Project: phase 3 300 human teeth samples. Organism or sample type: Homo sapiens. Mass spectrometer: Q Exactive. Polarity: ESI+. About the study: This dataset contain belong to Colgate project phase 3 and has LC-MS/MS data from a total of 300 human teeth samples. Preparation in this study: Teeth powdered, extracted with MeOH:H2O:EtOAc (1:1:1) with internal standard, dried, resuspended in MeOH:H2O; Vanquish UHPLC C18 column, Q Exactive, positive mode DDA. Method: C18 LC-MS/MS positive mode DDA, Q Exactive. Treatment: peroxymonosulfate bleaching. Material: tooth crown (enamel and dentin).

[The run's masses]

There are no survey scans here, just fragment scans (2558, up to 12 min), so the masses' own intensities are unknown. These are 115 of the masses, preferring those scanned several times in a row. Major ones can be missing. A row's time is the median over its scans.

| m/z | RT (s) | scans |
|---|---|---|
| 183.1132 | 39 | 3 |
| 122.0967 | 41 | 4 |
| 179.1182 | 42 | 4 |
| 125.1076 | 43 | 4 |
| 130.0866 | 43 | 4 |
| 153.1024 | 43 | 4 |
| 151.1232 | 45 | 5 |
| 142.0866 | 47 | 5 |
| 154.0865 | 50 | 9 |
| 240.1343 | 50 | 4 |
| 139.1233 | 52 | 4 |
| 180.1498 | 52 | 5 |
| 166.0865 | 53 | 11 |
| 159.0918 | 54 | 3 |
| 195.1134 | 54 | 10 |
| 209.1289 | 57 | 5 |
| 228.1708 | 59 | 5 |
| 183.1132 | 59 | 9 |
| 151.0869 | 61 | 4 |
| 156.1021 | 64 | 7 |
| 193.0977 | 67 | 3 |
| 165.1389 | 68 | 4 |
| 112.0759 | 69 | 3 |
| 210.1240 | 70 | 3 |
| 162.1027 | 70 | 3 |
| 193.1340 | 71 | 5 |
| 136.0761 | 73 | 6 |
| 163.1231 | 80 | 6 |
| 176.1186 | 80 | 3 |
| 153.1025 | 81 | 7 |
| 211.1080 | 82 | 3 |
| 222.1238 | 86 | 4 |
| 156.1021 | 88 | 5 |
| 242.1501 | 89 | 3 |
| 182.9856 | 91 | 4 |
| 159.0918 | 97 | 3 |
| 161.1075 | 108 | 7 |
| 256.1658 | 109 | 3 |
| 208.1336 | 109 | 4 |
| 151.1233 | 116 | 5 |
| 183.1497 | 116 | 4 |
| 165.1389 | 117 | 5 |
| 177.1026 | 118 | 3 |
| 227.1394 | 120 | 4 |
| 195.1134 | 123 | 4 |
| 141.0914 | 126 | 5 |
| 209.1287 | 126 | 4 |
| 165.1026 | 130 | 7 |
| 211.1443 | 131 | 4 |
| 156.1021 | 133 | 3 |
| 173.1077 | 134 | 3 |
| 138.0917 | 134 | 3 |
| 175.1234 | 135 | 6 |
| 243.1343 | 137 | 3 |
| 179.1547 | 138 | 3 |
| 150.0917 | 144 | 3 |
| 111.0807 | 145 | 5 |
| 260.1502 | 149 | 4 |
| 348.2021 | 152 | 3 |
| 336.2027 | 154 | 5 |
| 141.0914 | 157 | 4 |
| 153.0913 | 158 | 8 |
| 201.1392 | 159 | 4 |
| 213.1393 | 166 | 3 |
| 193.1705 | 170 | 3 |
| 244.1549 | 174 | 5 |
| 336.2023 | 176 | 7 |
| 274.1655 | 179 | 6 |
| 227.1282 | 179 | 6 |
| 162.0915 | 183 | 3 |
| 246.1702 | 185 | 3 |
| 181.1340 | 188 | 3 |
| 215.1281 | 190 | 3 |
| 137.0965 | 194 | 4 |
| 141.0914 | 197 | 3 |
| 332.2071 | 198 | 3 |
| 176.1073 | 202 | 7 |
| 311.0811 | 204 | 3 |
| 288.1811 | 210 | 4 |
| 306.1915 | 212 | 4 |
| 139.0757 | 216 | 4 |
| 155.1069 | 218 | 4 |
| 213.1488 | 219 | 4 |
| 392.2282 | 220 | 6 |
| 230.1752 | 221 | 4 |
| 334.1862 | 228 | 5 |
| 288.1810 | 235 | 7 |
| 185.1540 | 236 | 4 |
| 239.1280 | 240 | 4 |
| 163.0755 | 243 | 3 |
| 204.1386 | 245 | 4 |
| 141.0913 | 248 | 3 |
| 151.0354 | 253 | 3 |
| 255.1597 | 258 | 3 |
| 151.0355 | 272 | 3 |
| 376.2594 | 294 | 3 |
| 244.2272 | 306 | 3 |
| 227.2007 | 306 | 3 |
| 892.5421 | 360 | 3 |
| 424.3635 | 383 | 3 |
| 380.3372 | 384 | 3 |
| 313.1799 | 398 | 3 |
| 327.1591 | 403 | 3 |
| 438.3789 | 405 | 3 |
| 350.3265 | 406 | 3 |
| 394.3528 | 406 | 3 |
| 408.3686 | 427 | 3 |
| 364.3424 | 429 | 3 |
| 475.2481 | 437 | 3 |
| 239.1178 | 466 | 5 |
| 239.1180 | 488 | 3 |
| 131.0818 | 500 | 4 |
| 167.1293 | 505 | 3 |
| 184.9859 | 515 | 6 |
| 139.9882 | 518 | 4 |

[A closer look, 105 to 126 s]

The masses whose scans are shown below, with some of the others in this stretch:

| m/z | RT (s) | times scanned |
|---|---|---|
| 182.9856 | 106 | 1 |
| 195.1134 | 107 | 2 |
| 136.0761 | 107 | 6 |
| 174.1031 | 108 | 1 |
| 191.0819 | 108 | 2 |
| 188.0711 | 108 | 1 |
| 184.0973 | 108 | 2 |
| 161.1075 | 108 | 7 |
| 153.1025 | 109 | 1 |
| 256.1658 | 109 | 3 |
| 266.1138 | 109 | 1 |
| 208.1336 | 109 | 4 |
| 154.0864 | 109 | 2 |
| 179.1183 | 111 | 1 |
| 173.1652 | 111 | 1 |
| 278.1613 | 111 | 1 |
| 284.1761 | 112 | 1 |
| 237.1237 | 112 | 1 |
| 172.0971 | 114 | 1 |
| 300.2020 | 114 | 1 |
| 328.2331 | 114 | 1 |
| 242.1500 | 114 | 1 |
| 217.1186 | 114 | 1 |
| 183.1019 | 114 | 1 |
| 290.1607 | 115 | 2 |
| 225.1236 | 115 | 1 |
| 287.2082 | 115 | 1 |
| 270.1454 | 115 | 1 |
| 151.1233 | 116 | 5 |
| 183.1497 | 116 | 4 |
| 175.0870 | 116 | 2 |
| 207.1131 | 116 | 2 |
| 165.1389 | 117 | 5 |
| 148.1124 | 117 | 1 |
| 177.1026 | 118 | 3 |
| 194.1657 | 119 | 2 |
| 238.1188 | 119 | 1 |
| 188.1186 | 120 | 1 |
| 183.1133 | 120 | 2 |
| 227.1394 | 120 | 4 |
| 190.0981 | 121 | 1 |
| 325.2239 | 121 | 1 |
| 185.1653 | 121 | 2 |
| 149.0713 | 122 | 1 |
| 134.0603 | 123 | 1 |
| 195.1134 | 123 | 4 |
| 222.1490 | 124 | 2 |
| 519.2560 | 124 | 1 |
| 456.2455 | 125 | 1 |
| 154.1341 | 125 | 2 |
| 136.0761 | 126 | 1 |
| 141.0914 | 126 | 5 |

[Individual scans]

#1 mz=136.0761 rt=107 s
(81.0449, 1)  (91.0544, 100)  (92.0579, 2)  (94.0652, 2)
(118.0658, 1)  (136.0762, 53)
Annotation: Ion formula C8H10NO+; adduct and structure open.
Peak formulas, by exact mass:
  m/z 136.0762 C8H10NO+ precursor
  m/z 91.0544 C7H7+ (loss of CH3NO)

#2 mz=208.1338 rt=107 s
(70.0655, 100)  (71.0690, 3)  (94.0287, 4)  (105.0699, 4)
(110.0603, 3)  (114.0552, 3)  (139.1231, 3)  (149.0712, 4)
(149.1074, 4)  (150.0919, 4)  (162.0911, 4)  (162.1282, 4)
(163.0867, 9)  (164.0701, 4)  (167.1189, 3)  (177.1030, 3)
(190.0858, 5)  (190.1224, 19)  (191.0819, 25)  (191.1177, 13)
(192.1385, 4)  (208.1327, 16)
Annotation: Ion formula C12H18NO2+; adduct and structure open.
Peak formulas, by exact mass:
  m/z 208.1327 C12H18NO2+ precursor
  m/z 190.1224 C12H16NO+ (loss of H2O)
  m/z 162.0911 C10H12NO+ (loss of C2H6O)
  m/z 150.0919 C9H12NO+ (loss of C3H6O)
  m/z 94.0287 C5H4NO+ (loss of C7H14O)
  m/z 70.0655 C4H8N+ (loss of C8H10O2)

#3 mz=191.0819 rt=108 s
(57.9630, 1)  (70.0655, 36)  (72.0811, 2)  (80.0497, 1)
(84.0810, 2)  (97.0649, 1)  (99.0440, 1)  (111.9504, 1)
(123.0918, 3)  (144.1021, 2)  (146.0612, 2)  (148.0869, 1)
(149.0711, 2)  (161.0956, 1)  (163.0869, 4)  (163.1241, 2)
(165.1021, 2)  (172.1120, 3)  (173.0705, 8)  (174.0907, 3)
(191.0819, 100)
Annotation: Ion formula C10H11N2O2+; adduct and structure open.
Peak formulas, by exact mass:
  m/z 191.0819 C10H11N2O2+ precursor
  m/z 173.0705 C10H9N2O+ (loss of H2O)
  m/z 163.0869 C9H11N2O+ (loss of CO)
  m/z 149.0711 C8H9N2O+ (loss of C2H2O)
  m/z 146.0612 C9H8NO+ (loss of CH3NO)
  m/z 70.0655 C4H8N+ (loss of C6H3NO2)
Possible structures (probability):
  1,7-diazatricyclo[7.3.0.03,7]dodeca-3,5-diene-2,8-dione, O=C1c2cccn2C(=O)C2CCCN12 as [M+H]+, p=0.17
  1-(1H-pyrrole-2-carbonyl)pyrrolidine-2-carboxylic acid, O=C(O)C1CCCN1C(=O)c1ccc[nH]1 as [M+H-H2O]+, p=0.08
  none of these, p=0.75

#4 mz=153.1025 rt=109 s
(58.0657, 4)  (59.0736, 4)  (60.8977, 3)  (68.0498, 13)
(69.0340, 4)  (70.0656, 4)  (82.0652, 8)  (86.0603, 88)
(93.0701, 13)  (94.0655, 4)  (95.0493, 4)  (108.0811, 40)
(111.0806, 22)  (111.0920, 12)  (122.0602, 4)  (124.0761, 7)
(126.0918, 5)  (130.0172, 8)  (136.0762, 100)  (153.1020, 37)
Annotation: Ion formula C8H13N2O+; adduct and structure open.
Peak formulas, by exact mass:
  m/z 153.1020 C8H13N2O+ precursor
  m/z 136.0762 C8H10NO+ (loss of NH3)
  m/z 126.0918 C7H12NO+ (loss of HCN)
  m/z 124.0761 C7H10NO+ (loss of CH3N)
  m/z 122.0602 C7H8NO+ (loss of CH5N)
  m/z 111.0920 C6H11N2+ (loss of C2H2O)
  m/z 111.0806 C7H11O+ (loss of CH2N2)
  m/z 108.0811 C7H10N+ (loss of CH3NO)
  m/z 95.0493 C6H7O+ (loss of C2H6N2)
  m/z 93.0701 C7H9+ (loss of CH4N2O)
  m/z 86.0603 C4H8NO+ (loss of C4H5N)
  m/z 82.0652 C5H8N+ (loss of C3H5NO)
  m/z 69.0340 C4H5O+ (loss of C4H8N2)
  m/z 68.0498 C4H6N+ (loss of C4H7NO)

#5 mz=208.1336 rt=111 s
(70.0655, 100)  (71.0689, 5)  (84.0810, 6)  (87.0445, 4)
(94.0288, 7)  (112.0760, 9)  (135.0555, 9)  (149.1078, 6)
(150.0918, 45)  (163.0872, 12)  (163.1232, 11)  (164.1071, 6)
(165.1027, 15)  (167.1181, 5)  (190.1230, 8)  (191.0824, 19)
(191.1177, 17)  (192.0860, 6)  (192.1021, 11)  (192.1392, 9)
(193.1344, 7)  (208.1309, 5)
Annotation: Ion formula C12H18NO2+; adduct and structure open.
Peak formulas, by exact mass:
  m/z 192.1021 C11H14NO2+ (loss of CH4)
  m/z 190.1230 C12H16NO+ (loss of H2O)
  m/z 164.1071 C10H14NO+ (loss of C2H4O)
  m/z 150.0918 C9H12NO+ (loss of C3H6O)
  m/z 112.0760 C6H10NO+ (loss of C6H8O)
  m/z 94.0288 C5H4NO+ (loss of C7H14O)
  m/z 87.0445 C4H7O2+ (loss of C8H11N)
  m/z 84.0810 C5H10N+ (loss of C7H8O2)
  m/z 70.0655 C4H8N+ (loss of C8H10O2)

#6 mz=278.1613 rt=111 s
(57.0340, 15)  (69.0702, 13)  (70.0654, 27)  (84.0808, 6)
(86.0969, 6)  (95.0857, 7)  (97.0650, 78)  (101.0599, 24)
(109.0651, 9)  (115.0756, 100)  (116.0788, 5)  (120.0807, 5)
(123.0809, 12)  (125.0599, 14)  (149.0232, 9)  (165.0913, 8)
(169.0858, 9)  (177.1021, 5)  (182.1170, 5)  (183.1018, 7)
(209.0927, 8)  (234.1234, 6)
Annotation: Ion formula C12H24NO6+; adduct and structure open.
Peak formulas, by exact mass:
  m/z 183.1018 C10H15O3+
  m/z 182.1170 C10H16NO2+
  m/z 169.0858 C9H13O3+
  m/z 165.0913 C10H13O2+
  m/z 149.0232 C8H5O3+
  m/z 125.0599 C7H9O2+
  m/z 115.0756 C6H11O2+ (loss of C6H13NO4)
  m/z 109.0651 C7H9O+
  m/z 101.0599 C5H9O2+ (loss of C7H15NO4)
  m/z 97.0650 C6H9O+ (loss of C6H15NO5)
  m/z 95.0857 C7H11+ (loss of C5H13NO6)
  m/z 69.0702 C5H9+
  m/z 57.0340 C3H5O+

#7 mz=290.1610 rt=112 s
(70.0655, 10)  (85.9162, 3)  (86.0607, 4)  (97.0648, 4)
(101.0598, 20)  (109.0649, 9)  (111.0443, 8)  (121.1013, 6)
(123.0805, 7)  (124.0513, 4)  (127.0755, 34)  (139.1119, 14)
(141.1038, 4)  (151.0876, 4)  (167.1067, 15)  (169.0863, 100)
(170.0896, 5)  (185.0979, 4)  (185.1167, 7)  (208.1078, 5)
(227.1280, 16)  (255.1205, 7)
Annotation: C13H24NO6+; most likely C13H20O6 as [M+NH4]+. No structure assigned.
Peak formulas, by exact mass:
  m/z 227.1280 C12H19O4+ (loss of CH5NO2)
  m/z 185.1167 C10H17O3+ (loss of C3H7NO3)
  m/z 169.0863 C9H13O3+ (loss of C4H11NO3)
  m/z 167.1067 C10H15O2+ (loss of C3H9NO4)
  m/z 139.1119 C9H15O+ (loss of C4H9NO5)
  m/z 127.0755 C7H11O2+ (loss of C6H13NO4)
  m/z 121.1013 C9H13+ (loss of C4H11NO6)
  m/z 111.0443 C6H7O2+ (loss of C7H17NO4)
  m/z 109.0649 C7H9O+ (loss of C6H15NO5)
  m/z 101.0598 C5H9O2+ (loss of C8H15NO4)
  m/z 97.0648 C6H9O+ (loss of C7H15NO5)
Possible structures for C13H20O6 [M+NH4]+ (probability):
  6,8-dioxotridecanedioic acid, O=C(O)CCCCC(=O)CC(=O)CCCCC(=O)O, p=0.05
  CCC1CC(=O)OC(C)CC(=O)OC(C)CC(=O)O1, p=0.03
  CC(C)(CC(=O)CC(=O)CC(C)(C)C(=O)O)C(=O)O (in silico), p=0.03
  none of these, p=0.89

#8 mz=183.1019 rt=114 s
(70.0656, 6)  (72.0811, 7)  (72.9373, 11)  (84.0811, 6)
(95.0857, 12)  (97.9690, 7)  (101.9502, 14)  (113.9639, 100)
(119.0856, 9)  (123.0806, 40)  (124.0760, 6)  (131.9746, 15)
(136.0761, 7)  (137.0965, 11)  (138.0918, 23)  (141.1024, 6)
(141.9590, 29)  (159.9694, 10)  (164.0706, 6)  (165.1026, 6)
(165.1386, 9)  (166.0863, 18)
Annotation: C10H15O3+; most likely C10H14O3 as [M+H]+. No structure assigned. Some main peaks are unassigned, so the spectrum may be mixed.

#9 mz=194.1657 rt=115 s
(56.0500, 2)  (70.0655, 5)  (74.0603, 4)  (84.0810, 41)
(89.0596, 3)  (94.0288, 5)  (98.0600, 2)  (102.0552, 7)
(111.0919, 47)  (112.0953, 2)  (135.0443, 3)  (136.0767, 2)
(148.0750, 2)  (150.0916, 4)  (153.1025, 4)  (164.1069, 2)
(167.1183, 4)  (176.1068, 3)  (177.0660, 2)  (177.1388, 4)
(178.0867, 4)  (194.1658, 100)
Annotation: Best ion formula, uncertain: C11H20N3+.
Peak formulas, by exact mass:
  m/z 194.1658 C11H20N3+ precursor
  m/z 177.1388 C11H17N2+ (loss of NH3)
  m/z 111.0919 C6H11N2+ (loss of C5H9N)
  m/z 84.0810 C5H10N+ (loss of C6H10N2)
  m/z 70.0655 C4H8N+ (loss of C7H12N2)
  m/z 56.0500 C3H6N+ (loss of C8H14N2)

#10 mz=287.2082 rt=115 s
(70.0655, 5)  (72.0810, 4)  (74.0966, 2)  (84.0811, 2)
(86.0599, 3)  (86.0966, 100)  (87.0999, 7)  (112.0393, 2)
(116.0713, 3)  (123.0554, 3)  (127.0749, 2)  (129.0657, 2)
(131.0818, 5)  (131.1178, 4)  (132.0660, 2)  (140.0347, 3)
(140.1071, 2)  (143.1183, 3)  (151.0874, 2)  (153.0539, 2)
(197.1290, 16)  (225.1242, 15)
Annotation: Best ion formula, uncertain: C13H27N4O3+. The call may need more than this one scan.
Peak formulas, by exact mass:
  m/z 197.1290 C10H17N2O2+ (loss of C3H10N2O)
  m/z 131.0818 C5H11N2O2+ (loss of C8H16N2O)
  m/z 86.0966 C5H12N+
  m/z 70.0655 C4H8N+

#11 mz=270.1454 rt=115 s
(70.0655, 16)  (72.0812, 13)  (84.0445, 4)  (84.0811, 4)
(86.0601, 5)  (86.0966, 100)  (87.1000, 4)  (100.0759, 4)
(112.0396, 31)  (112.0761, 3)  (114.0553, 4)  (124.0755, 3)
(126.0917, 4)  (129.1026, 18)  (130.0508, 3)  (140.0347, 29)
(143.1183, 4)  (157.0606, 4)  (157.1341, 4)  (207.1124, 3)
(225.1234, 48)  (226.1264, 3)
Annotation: Best ion formula, uncertain: C12H20N3O4+.
Peak formulas, by exact mass:
  m/z 225.1234 C11H17N2O3+ (loss of CH3NO)
  m/z 143.1183 C7H15N2O+ (loss of C5H5NO3)
  m/z 140.0347 C6H6NO3+ (loss of C6H14N2O)
  m/z 129.1026 C6H13N2O+ (loss of C6H7NO3)
  m/z 126.0917 C7H12NO+ (loss of C5H8N2O3)
  m/z 114.0553 C5H8NO2+ (loss of C7H12N2O2)
  m/z 112.0396 C5H6NO2+ (loss of C7H14N2O2)
  m/z 86.0966 C5H12N+ (loss of C7H8N2O4)
  m/z 86.0601 C4H8NO+ (loss of C8H12N2O3)
  m/z 84.0811 C5H10N+ (loss of C7H10N2O4)
  m/z 72.0812 C4H10N+ (loss of C8H10N2O4)
  m/z 70.0655 C4H8N+

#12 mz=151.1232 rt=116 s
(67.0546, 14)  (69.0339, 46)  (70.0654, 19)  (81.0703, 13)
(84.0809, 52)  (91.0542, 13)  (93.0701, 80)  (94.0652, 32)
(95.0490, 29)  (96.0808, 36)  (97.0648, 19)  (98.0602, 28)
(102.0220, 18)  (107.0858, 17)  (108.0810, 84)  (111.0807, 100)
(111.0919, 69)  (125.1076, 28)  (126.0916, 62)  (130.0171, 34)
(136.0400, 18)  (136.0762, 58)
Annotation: Best ion formula, uncertain: C9H15N2+. A better scan would help confirm this.
Peak formulas, by exact mass:
  m/z 125.1076 C7H13N2+ (loss of C2H2)
  m/z 111.0919 C6H11N2+ (loss of C3H4)
  m/z 108.0810 C7H10N+ (loss of C2H5N)
  m/z 107.0858 C8H11+ (loss of CH4N2)
  m/z 96.0808 C6H10N+ (loss of C3H5N)
  m/z 94.0652 C6H8N+ (loss of C3H7N)
  m/z 93.0701 C7H9+ (loss of C2H6N2)
  m/z 91.0542 C7H7+ (loss of C2H8N2)
  m/z 84.0809 C5H10N+ (loss of C4H5N)
  m/z 81.0703 C6H9+ (loss of C3H6N2)
  m/z 70.0654 C4H8N+ (loss of C5H7N)
  m/z 67.0546 C5H7+ (loss of C4H8N2)

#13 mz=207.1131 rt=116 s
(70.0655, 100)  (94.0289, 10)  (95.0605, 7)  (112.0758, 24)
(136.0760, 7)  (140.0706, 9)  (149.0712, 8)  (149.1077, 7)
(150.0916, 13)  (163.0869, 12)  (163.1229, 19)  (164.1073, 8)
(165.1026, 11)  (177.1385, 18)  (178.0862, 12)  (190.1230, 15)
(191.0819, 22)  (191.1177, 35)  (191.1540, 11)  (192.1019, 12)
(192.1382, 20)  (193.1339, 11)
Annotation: Ion formula C11H15N2O2+; adduct and structure open. A better scan would help confirm this.
Peak formulas, by exact mass:
  m/z 191.0819 C10H11N2O2+ (loss of CH4)
  m/z 178.0862 C10H12NO2+ (loss of CH3N)
  m/z 165.1026 C9H13N2O+ (loss of C2H2O)
  m/z 164.1073 C10H14NO+ (loss of HNCO)
  m/z 163.1229 C10H15N2+ (loss of CO2)
  m/z 163.0869 C9H11N2O+ (loss of C2H4O)
  m/z 150.0916 C9H12NO+ (loss of C2H3NO)
  m/z 149.1077 C9H13N2+ (loss of C2H2O2)
  m/z 149.0712 C8H9N2O+ (loss of C3H6O)
  m/z 140.0706 C7H10NO2+ (loss of C4H5N)
  m/z 136.0760 C8H10NO+ (loss of C3H5NO)
  m/z 112.0758 C6H10NO+ (loss of C5H5NO)
  m/z 95.0605 C5H7N2+ (loss of C6H8O2)
  m/z 94.0289 C5H4NO+ (loss of C6H11NO)
  m/z 70.0655 C4H8N+ (loss of C7H7NO2)

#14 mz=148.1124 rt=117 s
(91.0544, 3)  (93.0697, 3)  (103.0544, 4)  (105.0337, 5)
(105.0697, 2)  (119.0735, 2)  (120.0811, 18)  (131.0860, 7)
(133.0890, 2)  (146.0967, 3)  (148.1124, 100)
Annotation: Ion formula C10H14N+; adduct and structure open.
Peak formulas, by exact mass:
  m/z 148.1124 C10H14N+ precursor
  m/z 131.0860 C10H11+ (loss of NH3)
  m/z 120.0811 C8H10N+ (loss of C2H4)
  m/z 119.0735 C8H9N+•
  m/z 105.0697 C8H9+ (loss of C2H5N)
  m/z 103.0544 C8H7+ (loss of C2H7N)
  m/z 93.0697 C7H9+ (loss of C3H5N)
  m/z 91.0544 C7H7+ (loss of C3H7N)

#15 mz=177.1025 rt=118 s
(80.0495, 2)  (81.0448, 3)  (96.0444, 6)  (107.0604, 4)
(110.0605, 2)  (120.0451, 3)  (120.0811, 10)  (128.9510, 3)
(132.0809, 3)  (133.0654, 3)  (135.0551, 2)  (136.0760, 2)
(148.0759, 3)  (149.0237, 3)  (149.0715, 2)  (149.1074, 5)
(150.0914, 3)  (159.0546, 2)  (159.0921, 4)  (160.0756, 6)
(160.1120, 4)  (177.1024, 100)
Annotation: Ion formula C10H13N2O+; adduct and structure open.
Peak formulas, by exact mass:
  m/z 177.1024 C10H13N2O+ precursor
  m/z 160.0756 C10H10NO+ (loss of NH3)
  m/z 159.0921 C10H11N2+ (loss of H2O)
  m/z 150.0914 C9H12NO+ (loss of HCN)
  m/z 149.1074 C9H13N2+ (loss of CO)
  m/z 149.0715 C8H9N2O+ (loss of C2H4)
  m/z 148.0759 C9H10NO+ (loss of CH3N)
  m/z 136.0760 C8H10NO+ (loss of C2H3N)
  m/z 135.0551 C7H7N2O+ (loss of C3H6)
  m/z 133.0654 C9H9O+ (loss of CH4N2)
  m/z 132.0809 C9H10N+ (loss of CH3NO)
  m/z 120.0811 C8H10N+ (loss of C2H3NO)
  m/z 120.0451 C7H6NO+ (loss of C3H7N)
  m/z 110.0605 C6H8NO+ (loss of C4H5N)
  m/z 107.0604 C6H7N2+ (loss of C4H6O)
  m/z 96.0444 C5H6NO+ (loss of C5H7N)
  m/z 81.0448 C4H5N2+ (loss of C6H8O)
  m/z 80.0495 C5H6N+ (loss of C5H7NO)

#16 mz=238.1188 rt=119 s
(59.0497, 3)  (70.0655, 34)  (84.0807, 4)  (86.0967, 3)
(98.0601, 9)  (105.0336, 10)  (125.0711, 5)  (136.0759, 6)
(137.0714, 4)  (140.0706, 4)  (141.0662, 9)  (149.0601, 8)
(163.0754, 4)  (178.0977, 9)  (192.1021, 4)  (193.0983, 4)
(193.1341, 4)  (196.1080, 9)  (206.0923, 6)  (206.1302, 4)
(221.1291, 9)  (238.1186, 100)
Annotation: Ion formula C11H16N3O3+; adduct and structure open.
Peak formulas, by exact mass:
  m/z 238.1186 C11H16N3O3+ precursor
  m/z 206.0923 C10H12N3O2+ (loss of CH4O)
  m/z 196.1080 C9H14N3O2+ (loss of C2H2O)
  m/z 193.0983 C10H13N2O2+ (loss of CH3NO)
  m/z 178.0977 C9H12N3O+ (loss of C2H4O2)
  m/z 163.0754 C10H11O2+ (loss of CH5N3O)
  m/z 149.0601 C9H9O2+ (loss of C2H7N3O)
  m/z 141.0662 C6H9N2O2+ (loss of C5H7NO)
  m/z 140.0706 C7H10NO2+ (loss of C4H6N2O)
  m/z 137.0714 C7H9N2O+ (loss of C4H7NO2)
  m/z 136.0759 C8H10NO+ (loss of C3H6N2O2)
  m/z 125.0711 C6H9N2O+ (loss of C5H7NO2)
  m/z 105.0336 C7H5O+ (loss of C4H11N3O2)
  m/z 98.0601 C5H8NO+ (loss of C6H8N2O2)
  m/z 86.0967 C5H12N+ (loss of C6H4N2O3)
  m/z 84.0807 C5H10N+ (loss of C6H6N2O3)
  m/z 70.0655 C4H8N+ (loss of C7H8N2O3)
  m/z 59.0497 C3H7O+ (loss of C8H9N3O2)

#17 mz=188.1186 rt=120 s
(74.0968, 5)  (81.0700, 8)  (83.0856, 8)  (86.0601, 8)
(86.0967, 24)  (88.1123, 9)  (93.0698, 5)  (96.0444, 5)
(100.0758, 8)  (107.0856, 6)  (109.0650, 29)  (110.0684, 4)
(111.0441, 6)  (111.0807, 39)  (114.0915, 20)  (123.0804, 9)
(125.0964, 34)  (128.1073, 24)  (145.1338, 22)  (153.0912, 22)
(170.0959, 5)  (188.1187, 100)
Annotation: Small ions: 125.0964 C8H13O+, 111.0807 C7H11O+, 109.0650 C7H9O+, 107.0856 C8H11+, 93.0698 C7H9+, 88.1123 C5H14N+, 86.0967 C5H12N+, 83.0856 C6H11+, 81.0700 C6H9+, 74.0968 C4H12N+. No formula scored well. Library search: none.

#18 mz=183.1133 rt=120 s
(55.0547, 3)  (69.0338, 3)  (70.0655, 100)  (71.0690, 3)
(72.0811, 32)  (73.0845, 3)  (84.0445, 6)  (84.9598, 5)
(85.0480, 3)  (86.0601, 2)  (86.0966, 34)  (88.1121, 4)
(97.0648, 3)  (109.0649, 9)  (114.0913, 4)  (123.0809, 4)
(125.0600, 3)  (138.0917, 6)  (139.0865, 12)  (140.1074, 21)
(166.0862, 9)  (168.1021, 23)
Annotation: Ion formula C9H15N2O2+; adduct and structure open.
Peak formulas, by exact mass:
  m/z 166.0862 C9H12NO2+ (loss of NH3)
  m/z 140.1074 C8H14NO+ (loss of HNCO)
  m/z 139.0865 C7H11N2O+ (loss of C2H4O)
  m/z 138.0917 C8H12NO+ (loss of CH3NO)
  m/z 109.0649 C7H9O+ (loss of C2H6N2O)
  m/z 86.0966 C5H12N+ (loss of C4H3NO2)
  m/z 84.0445 C4H6NO+ (loss of C5H9NO)
  m/z 72.0811 C4H10N+ (loss of C5H5NO2)
  m/z 70.0655 C4H8N+ (loss of C5H7NO2)

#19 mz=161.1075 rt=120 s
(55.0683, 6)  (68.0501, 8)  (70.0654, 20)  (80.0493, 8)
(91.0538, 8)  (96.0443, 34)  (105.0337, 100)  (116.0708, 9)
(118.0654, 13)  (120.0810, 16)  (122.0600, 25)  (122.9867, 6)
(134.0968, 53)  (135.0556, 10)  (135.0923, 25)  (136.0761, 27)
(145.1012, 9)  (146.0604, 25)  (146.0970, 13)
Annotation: Best ion formula, uncertain: C10H13N2+. Some main peaks are unassigned, so the spectrum may be mixed.

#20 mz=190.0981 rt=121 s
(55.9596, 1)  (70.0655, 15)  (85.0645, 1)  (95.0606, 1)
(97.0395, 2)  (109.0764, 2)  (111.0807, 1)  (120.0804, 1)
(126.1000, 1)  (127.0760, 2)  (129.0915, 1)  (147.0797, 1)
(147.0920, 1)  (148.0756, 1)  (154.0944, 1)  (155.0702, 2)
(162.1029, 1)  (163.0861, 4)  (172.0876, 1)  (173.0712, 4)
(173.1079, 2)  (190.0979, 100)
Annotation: Best ion formula, uncertain: C10H12N3O+.
Peak formulas, by exact mass:
  m/z 190.0979 C10H12N3O+ precursor
  m/z 173.0712 C10H9N2O+ (loss of NH3)
  m/z 172.0876 C10H10N3+ (loss of H2O)
  m/z 163.0861 C9H11N2O+ (loss of HCN)
  m/z 162.1029 C9H12N3+ (loss of CO)
  m/z 148.0756 C9H10NO+ (loss of CH2N2)
  m/z 147.0920 C9H11N2+ (loss of HNCO)
  m/z 120.0804 C8H10N+ (loss of C2H2N2O)
  m/z 109.0764 C6H9N2+ (loss of C4H3NO)
  m/z 97.0395 C4H5N2O+ (loss of C6H7N)
  m/z 95.0606 C5H7N2+ (loss of C5H5NO)
  m/z 85.0645 C5H9O+ (loss of C5H3N3)
  m/z 70.0655 C4H8N+ (loss of C6H4N2O)

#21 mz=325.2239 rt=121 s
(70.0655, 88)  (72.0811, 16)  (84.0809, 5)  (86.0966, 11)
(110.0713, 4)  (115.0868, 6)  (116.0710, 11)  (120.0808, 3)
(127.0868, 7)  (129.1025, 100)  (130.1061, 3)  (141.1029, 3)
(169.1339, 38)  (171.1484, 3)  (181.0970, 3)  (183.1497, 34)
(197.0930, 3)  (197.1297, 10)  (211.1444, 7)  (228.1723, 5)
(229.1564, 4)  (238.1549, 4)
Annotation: C16H29N4O3+; most likely C16H28N4O3 as [M+H]+. No structure assigned.
Peak formulas, by exact mass:
  m/z 211.1444 C11H19N2O2+ (loss of C5H10N2O)
  m/z 197.1297 C10H17N2O2+ (loss of C6H12N2O)
  m/z 183.1497 C10H19N2O+ (loss of C6H10N2O2)
  m/z 169.1339 C9H17N2O+ (loss of C7H12N2O2)
  m/z 129.1025 C6H13N2O+ (loss of C10H16N2O2)
  m/z 127.0868 C6H11N2O+ (loss of C10H18N2O2)
  m/z 116.0710 C5H10NO2+
  m/z 115.0868 C5H11N2O+
  m/z 110.0713 C5H8N3+
  m/z 86.0966 C5H12N+
  m/z 84.0809 C5H10N+
  m/z 72.0811 C4H10N+
  m/z 70.0655 C4H8N+

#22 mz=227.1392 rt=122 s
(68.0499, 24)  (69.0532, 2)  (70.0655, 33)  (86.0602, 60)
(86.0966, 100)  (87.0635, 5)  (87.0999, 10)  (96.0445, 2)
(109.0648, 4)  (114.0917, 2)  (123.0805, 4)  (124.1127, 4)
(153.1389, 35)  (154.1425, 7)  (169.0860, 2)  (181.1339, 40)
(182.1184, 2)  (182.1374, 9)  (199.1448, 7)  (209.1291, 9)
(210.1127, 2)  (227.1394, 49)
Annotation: C11H19N2O3+; most likely C11H18N2O3 as [M+H]+. No structure assigned. Likely class: Carboxylic acids and derivatives.
Peak formulas, by exact mass:
  m/z 227.1394 C11H19N2O3+ precursor
  m/z 209.1291 C11H17N2O2+ (loss of H2O)
  m/z 199.1448 C10H19N2O2+ (loss of CO)
  m/z 181.1339 C10H17N2O+ (loss of CH2O2)
  m/z 153.1389 C9H17N2+ (loss of C2H2O3)
  m/z 86.0966 C5H12N+ (loss of C6H7NO3)
  m/z 86.0602 C4H8NO+ (loss of C7H11NO2)
  m/z 70.0655 C4H8N+ (loss of C7H11NO3)
  m/z 68.0499 C4H6N+ (loss of C7H13NO3)
Possible structures for C11H18N2O3 [M+H]+ (probability):
  CC(C)CC1NC(=O)C2C(O)CCN2C1=O, p=0.27
  cyclo(L-Leu-L-4-Hyp), CC(C)CC1NC(=O)C2CC(O)CN2C1=O, p=0.12
  cyclo(2-Hydroxy-Pro-Leu), CC(C)CC1NC(=O)C2(O)CCCN2C1=O, p=0.09
  CCC(C)C1NC(=O)C2C(O)CCN2C1=O, p=0.06
  CC(C)CC1N=C(O)C2CCC(O)N2C1=O, p=0.06
  none of these, p=0.40

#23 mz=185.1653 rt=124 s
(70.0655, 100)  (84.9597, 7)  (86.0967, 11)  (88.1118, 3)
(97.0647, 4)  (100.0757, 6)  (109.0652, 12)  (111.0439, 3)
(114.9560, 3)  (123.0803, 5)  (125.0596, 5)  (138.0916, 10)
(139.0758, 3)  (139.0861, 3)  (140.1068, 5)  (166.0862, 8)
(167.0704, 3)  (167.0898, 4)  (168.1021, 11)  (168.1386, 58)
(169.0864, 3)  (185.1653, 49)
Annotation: Ion formula C10H21N2O+; adduct and structure open.
Peak formulas, by exact mass:
  m/z 185.1653 C10H21N2O+ precursor
  m/z 168.1386 C10H18NO+ (loss of NH3)
  m/z 140.1068 C8H14NO+ (loss of C2H7N)
  m/z 100.0757 C5H10NO+ (loss of C5H11N)
  m/z 97.0647 C6H9O+ (loss of C4H12N2)
  m/z 86.0967 C5H12N+ (loss of C5H9NO)
  m/z 70.0655 C4H8N+ (loss of C6H13NO)

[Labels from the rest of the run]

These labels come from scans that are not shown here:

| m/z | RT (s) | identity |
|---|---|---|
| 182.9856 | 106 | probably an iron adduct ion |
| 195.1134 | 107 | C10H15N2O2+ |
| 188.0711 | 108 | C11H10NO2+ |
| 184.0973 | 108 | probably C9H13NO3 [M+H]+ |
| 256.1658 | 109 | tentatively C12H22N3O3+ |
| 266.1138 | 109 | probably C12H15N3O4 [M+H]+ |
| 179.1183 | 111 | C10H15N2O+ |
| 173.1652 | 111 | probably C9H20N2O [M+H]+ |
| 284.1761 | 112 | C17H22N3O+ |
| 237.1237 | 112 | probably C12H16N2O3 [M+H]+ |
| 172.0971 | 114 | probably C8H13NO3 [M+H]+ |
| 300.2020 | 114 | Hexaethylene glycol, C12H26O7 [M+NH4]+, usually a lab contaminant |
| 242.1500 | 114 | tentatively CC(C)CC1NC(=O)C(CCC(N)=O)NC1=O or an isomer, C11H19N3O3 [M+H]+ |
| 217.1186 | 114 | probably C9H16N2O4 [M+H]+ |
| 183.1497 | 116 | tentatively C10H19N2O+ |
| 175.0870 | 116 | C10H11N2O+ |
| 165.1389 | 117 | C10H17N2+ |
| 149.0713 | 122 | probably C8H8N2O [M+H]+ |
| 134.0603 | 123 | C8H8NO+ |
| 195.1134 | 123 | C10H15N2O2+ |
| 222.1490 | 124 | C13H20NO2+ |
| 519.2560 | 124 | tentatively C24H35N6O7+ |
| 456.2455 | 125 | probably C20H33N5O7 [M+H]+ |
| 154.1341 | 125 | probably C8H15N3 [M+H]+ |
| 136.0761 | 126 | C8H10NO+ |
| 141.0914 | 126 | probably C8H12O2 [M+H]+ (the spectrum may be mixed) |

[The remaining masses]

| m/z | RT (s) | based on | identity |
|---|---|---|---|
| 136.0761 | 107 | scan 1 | C8H10NO+ |
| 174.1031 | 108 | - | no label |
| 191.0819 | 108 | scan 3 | C10H11N2O2+ |
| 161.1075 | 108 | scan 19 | tentatively C10H13N2+ (the spectrum may be mixed) |
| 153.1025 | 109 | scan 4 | C8H13N2O+ |
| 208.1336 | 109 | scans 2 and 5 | C12H18NO2+ |
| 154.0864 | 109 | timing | probably [M+H-H2O]+ of the molecule that gives 172.0971 (C8H13NO3) |
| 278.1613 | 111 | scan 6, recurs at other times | C12H24NO6+ (perhaps background, or a peak's tail) |
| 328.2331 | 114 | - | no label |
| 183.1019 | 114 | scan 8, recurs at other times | probably C10H14O3 [M+H]+ (the spectrum may be mixed) (perhaps background, or a peak's tail) |
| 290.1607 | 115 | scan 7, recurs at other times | probably C13H20O6 [M+NH4]+ (perhaps background, or a peak's tail) |
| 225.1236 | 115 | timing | probably [M+H-NH3]+ of the molecule that gives 242.1500 (tentatively CC(C)CC1NC(=O)C(CCC(N)=O)NC1=O or an isomer) |
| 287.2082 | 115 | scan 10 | tentatively C13H27N4O3+ |
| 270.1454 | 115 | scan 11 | tentatively C12H20N3O4+ |
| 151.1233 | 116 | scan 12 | tentatively C9H15N2+ |
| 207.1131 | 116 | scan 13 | probably C11H15N2O2+ |
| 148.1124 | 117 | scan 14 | C10H14N+ |
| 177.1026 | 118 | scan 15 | C10H13N2O+ |
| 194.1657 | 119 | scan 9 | tentatively C11H20N3+ |
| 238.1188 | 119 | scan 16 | C11H16N3O3+ |
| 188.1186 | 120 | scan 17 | no label |
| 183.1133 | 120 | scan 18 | C9H15N2O2+ |
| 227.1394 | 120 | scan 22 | probably C11H18N2O3 [M+H]+ |
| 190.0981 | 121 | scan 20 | tentatively C10H12N3O+ |
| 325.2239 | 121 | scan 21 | probably C16H28N4O3 [M+H]+ |
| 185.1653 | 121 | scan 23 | C10H21N2O+ |

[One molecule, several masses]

- At 114 s, 2 masses probably come from one molecule, C8H13NO3: 172.0971 [M+H]+ and 154.0864 [M+H-H2O]+.
- At 114 s, 2 masses probably come from one molecule, tentatively CC(C)CC1NC(=O)C(CCC(N)=O)NC1=O or an isomer (C11H19N3O3): 242.1500 [M+H]+ and 225.1236 [M+H-NH3]+.